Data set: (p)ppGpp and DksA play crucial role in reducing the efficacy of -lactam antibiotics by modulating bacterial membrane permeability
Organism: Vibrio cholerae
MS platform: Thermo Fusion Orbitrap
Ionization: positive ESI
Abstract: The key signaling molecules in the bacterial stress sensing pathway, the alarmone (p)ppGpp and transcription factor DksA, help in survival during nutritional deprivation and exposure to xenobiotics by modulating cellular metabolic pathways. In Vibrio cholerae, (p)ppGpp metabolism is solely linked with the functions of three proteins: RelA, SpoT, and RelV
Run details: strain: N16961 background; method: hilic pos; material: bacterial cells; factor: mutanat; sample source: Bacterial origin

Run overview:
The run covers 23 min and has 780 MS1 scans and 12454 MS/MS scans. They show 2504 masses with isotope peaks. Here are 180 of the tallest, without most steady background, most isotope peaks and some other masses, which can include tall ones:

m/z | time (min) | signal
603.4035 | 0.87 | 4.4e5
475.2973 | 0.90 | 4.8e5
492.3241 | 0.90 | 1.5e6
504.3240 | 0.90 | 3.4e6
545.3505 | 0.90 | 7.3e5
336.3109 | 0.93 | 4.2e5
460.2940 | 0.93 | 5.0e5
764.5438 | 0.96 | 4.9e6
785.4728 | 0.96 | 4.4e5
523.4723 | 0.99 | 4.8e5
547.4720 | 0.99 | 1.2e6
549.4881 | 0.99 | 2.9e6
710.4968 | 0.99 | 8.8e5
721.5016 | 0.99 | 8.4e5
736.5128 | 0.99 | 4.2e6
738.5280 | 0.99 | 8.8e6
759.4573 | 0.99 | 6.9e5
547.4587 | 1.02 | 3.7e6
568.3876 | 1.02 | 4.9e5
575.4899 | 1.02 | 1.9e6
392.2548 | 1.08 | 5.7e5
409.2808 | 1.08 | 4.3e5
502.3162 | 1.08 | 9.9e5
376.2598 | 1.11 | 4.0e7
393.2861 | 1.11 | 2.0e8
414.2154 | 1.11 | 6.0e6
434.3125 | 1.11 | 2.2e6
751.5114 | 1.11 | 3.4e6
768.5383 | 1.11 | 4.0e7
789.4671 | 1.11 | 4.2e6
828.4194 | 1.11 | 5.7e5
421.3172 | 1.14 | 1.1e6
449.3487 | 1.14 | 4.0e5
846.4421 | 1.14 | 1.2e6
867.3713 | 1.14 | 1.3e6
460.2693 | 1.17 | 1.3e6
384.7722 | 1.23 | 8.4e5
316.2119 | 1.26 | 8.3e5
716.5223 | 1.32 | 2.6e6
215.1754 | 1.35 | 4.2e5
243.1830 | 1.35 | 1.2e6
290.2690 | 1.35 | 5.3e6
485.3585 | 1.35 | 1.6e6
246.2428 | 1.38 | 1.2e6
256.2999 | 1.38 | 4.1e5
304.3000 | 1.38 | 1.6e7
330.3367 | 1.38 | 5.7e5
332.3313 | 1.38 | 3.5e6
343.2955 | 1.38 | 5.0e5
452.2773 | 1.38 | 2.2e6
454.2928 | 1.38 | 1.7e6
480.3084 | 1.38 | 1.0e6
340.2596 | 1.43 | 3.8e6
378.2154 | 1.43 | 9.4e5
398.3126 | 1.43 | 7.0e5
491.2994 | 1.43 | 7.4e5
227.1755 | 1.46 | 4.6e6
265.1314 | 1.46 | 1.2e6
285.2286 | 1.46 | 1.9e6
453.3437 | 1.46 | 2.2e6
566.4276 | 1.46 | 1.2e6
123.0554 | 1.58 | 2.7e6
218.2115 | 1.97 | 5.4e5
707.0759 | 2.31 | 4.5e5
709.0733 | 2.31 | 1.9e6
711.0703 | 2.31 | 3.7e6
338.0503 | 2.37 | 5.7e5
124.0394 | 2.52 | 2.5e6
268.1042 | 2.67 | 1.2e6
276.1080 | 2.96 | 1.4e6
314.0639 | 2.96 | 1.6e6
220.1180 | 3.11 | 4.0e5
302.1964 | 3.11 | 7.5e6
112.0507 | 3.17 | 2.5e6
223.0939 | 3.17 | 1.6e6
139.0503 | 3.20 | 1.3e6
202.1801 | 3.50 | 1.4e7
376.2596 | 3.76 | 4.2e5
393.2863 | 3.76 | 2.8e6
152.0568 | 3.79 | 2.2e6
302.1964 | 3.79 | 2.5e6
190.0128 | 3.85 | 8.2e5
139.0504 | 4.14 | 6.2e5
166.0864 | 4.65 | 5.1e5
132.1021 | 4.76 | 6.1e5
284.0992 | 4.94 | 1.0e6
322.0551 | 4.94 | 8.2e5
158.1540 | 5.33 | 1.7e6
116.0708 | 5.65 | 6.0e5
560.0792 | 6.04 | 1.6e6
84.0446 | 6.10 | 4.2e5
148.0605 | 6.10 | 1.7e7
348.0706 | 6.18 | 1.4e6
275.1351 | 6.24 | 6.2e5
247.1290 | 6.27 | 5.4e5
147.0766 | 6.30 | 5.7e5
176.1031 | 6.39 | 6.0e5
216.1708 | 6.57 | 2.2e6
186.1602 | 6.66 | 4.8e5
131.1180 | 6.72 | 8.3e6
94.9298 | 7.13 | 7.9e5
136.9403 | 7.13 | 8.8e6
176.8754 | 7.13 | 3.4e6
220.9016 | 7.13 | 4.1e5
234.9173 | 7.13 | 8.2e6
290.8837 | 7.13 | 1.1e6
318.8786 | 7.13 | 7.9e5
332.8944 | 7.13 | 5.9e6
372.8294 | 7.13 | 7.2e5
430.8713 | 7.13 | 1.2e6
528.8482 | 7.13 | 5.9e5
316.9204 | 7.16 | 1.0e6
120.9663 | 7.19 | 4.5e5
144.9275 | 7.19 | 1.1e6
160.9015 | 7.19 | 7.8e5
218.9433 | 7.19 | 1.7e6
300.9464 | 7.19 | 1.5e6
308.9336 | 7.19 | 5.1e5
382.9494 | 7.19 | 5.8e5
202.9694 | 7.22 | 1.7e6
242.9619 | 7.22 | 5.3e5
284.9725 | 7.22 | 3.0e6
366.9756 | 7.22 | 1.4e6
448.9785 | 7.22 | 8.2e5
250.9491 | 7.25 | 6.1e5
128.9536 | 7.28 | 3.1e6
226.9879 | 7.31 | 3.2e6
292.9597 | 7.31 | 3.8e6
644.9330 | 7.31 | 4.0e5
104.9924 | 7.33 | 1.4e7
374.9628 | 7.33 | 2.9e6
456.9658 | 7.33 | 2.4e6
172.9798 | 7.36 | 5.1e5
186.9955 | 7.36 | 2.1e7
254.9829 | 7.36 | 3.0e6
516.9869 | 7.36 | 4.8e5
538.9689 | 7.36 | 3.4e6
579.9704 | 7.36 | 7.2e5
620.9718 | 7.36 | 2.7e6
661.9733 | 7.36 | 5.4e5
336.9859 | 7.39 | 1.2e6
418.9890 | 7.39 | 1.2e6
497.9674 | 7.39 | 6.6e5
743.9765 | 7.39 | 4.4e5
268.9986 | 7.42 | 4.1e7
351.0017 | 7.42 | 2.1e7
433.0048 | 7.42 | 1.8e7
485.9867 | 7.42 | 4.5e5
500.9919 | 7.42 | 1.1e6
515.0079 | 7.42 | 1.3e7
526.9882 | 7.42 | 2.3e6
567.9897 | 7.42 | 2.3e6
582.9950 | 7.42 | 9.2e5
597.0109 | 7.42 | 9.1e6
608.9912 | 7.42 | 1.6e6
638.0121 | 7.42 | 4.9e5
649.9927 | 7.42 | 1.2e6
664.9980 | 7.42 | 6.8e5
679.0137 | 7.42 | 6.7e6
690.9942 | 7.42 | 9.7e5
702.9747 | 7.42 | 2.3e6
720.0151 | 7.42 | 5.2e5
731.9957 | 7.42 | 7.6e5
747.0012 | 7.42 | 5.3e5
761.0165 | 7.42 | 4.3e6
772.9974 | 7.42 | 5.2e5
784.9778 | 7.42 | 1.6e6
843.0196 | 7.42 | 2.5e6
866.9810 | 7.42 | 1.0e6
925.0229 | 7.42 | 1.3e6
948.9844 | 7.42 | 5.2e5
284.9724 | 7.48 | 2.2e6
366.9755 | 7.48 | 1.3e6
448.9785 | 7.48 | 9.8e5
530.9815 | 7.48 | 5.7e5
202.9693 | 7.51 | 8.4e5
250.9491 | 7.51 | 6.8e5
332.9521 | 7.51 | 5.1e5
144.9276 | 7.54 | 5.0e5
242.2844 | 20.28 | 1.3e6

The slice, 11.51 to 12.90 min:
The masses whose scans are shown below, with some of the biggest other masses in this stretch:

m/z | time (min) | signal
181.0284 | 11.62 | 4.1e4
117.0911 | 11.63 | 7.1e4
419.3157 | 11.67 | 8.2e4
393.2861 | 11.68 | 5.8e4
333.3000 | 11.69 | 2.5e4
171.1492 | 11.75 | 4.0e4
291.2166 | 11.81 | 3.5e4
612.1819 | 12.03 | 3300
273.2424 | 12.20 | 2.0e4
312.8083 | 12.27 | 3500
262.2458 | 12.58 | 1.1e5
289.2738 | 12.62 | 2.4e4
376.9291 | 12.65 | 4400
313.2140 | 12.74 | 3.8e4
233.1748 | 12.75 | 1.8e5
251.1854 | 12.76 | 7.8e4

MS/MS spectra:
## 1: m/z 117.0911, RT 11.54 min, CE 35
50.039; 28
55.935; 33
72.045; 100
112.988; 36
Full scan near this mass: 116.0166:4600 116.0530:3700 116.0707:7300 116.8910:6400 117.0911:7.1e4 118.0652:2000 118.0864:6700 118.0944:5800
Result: Likely formula C6H12O2 ([M+H]+, ion C6H13O2+). Some main peaks are unassigned, so the spectrum may be mixed.

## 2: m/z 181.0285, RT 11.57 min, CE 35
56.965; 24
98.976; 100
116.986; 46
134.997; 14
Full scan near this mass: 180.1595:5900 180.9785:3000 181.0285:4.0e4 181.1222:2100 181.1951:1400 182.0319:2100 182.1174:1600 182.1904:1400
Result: Likely inorganic or metal-containing ion.

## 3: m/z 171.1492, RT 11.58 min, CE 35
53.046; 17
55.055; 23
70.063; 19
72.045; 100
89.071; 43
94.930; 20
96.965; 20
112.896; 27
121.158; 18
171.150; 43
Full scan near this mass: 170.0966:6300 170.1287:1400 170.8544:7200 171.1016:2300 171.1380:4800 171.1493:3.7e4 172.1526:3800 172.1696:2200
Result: Likely formula C9H18N2O ([M+H]+, ion C9H19N2O+). This scan alone may not settle the call.
Ranked candidates for C9H18N2O [M+H]+:
3-Cyclohexyl-1,1-dimethylurea, CN(C)C(=O)NC1CCCCC1 0.42
N,N,4,4,6-pentamethyl-5,6-dihydro-1,3-oxazin-2-amine, CC1CC(C)(C)N=C(N(C)C)O1 0.03
something else 0.55
Peak formulas, by exact mass:
55.055 = C4H7+
72.045 = C3H6NO+ loss of C6H13N
89.071 = C3H9N2O+ loss of C6H10
171.150 = C9H19N2O+ (precursor)

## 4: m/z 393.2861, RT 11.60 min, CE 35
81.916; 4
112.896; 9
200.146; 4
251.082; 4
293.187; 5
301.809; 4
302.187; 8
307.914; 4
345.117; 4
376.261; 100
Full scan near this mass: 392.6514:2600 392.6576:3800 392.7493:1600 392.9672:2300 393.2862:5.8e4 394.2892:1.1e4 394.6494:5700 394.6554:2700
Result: Tentative composition C21H37N4O3+. This scan alone may not settle the call.
Peak formulas, by exact mass:
293.187 = C16H25N2O3+
376.261 = C21H34N3O3+ loss of NH3

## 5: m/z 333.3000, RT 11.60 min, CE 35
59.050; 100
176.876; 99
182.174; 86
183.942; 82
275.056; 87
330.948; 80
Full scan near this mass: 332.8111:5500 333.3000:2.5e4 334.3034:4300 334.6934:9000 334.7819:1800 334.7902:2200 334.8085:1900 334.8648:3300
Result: Tentative composition C19H41O4+. This scan alone may not settle the call. Some main peaks are unassigned, so the spectrum may be mixed.

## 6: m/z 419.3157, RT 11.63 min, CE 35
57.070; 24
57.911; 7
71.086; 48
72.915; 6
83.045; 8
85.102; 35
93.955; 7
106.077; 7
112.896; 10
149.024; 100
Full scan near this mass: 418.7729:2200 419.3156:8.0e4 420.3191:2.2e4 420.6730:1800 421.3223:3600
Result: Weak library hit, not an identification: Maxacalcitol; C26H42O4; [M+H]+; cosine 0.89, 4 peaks. Ranked ion formulas (unconfirmed): C26H43O4+ 0.80. Assuming C26H43O4+: assigned product ions: 149.024 C8H5O3+, 85.102 C6H13+, 71.086 C5H11+, 57.070 C4H9+.

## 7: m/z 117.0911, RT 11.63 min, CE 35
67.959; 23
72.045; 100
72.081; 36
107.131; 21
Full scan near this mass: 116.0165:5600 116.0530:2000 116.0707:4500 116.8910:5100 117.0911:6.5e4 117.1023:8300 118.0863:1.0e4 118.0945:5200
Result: Likely formula C6H12O2 ([M+H]+, ion C6H13O2+). Some main peaks are unassigned, so the spectrum may be mixed.

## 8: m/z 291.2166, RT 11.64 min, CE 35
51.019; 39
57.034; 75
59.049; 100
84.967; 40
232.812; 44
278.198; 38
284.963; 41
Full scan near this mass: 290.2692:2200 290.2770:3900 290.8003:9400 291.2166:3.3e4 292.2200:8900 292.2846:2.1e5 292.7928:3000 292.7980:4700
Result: Tentative composition C15H31O5+. Some main peaks are unassigned, so the spectrum may be mixed.

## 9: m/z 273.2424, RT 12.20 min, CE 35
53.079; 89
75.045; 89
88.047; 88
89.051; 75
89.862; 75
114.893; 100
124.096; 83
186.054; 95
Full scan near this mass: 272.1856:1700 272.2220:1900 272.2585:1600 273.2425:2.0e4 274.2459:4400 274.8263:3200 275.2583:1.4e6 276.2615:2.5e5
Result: Tentative composition C16H33O3+. Some main peaks are unassigned, so the spectrum may be mixed.

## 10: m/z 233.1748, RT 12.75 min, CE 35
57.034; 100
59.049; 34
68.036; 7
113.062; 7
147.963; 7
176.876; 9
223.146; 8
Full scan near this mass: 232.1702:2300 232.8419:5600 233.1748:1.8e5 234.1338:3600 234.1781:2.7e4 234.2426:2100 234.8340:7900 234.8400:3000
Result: Tentative composition C12H25O4+.
Ranked candidates:
CC(O)COC(C)COCC(C)OCC(C)O as [M+H-H2O]+ 0.04
Tetrapropylene glycol, CC(O)COC(C)COC(C)COC(C)CO as [M+H-H2O]+ 0.04
CC=COCC(C)OCC(C)OCC(C)O as [M+H]+ 0.03
something else 0.89
Peak formulas, by exact mass:
57.034 = C3H5O+
59.049 = C3H7O+

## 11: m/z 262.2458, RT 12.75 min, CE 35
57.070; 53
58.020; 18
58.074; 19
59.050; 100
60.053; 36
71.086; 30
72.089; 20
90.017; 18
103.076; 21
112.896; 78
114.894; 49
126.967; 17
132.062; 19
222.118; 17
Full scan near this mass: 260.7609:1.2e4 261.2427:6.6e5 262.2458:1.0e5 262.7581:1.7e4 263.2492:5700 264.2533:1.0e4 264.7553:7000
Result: Composition C15H33O3+; not identified further. The selected precursor is its M+1 isotope peak.

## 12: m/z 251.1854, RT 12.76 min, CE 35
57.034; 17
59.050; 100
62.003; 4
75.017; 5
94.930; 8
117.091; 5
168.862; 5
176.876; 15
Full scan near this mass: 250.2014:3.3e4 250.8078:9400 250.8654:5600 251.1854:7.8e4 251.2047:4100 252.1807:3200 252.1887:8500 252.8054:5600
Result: Tentatively Tetrapropylene glycol, CC(O)COC(C)COC(C)COC(C)CO (C12H26O5, [M+H]+).
Ranked candidates for C12H26O5 [M+H]+:
Tetrapropylene glycol, CC(O)COC(C)COC(C)COC(C)CO 0.53
CC(O)COC(C)COCC(C)OCC(C)O 0.06
1-[2-[2-(2-hydroxypropoxy)propoxy]propoxy]propan-2-ol, CC(O)COCC(C)OCC(C)OCC(C)O 0.05
CC(O)COCC(C)OC(C)COCC(C)O 0.05
3-[3-[3-(3-hydroxypropoxy)propoxy]propoxy]propan-1-ol, OCCCOCCCOCCCOCCCO 0.05
something else 0.26
Peak formulas, by exact mass:
57.034 = C3H5O+
59.050 = C3H7O+
117.091 = C6H13O2+

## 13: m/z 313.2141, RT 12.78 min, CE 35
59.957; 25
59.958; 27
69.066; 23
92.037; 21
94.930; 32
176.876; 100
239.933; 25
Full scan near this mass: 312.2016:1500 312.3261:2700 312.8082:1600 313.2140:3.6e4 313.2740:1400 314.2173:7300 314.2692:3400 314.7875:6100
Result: Composition C16H34KO3+; not identified further. Another ion of the same compound would help confirm this. Some main peaks are unassigned, so the spectrum may be mixed.

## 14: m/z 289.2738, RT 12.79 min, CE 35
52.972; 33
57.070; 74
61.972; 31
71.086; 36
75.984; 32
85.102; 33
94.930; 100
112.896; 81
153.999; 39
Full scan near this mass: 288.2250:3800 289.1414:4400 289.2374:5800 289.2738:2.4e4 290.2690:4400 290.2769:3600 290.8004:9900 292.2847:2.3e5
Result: Tentative composition C17H37O3+. This scan alone may not settle the call. Some main peaks are unassigned, so the spectrum may be mixed.

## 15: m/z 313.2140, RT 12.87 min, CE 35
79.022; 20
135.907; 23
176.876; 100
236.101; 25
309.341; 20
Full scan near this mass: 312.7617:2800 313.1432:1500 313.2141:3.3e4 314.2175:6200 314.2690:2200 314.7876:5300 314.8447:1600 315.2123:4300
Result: Composition C16H34KO3+; not identified further. Another ion of the same compound would help confirm this. Some main peaks are unassigned, so the spectrum may be mixed.

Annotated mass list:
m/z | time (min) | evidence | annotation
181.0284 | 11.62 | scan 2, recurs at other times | probably an inorganic or metal-containing ion (perhaps background, or a peak's tail)
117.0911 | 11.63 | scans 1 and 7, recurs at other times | probably C6H12O2 [M+H]+ (the spectrum may be mixed) (perhaps background, or a peak's tail)
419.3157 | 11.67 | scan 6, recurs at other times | unknown (perhaps background, or a peak's tail)
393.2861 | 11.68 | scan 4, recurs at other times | tentatively C21H37N4O3+ (perhaps background, or a peak's tail)
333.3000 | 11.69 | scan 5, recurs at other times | tentatively C19H41O4+ (the spectrum may be mixed) (perhaps background, or a peak's tail)
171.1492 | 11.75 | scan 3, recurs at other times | probably C9H18N2O [M+H]+ (perhaps background, or a peak's tail)
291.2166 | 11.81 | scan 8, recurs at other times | tentatively C15H31O5+ (the spectrum may be mixed) (perhaps background, or a peak's tail)
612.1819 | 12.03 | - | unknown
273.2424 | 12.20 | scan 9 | tentatively C16H33O3+ (the spectrum may be mixed)
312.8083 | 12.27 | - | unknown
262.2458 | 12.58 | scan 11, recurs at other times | perhaps an isotope peak of C15H33O3+ (perhaps background, or a peak's tail)
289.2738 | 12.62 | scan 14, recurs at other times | tentatively C17H37O3+ (the spectrum may be mixed) (perhaps background, or a peak's tail)
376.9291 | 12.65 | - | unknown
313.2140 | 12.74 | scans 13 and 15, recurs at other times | probably C16H34KO3+ (the spectrum may be mixed) (perhaps background, or a peak's tail)
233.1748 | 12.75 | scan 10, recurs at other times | tentatively C12H25O4+ (perhaps background, or a peak's tail)
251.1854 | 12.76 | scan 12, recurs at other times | tentatively Tetrapropylene glycol, C12H26O5 [M+H]+, usually a lab contaminant (perhaps background, or a peak's tail)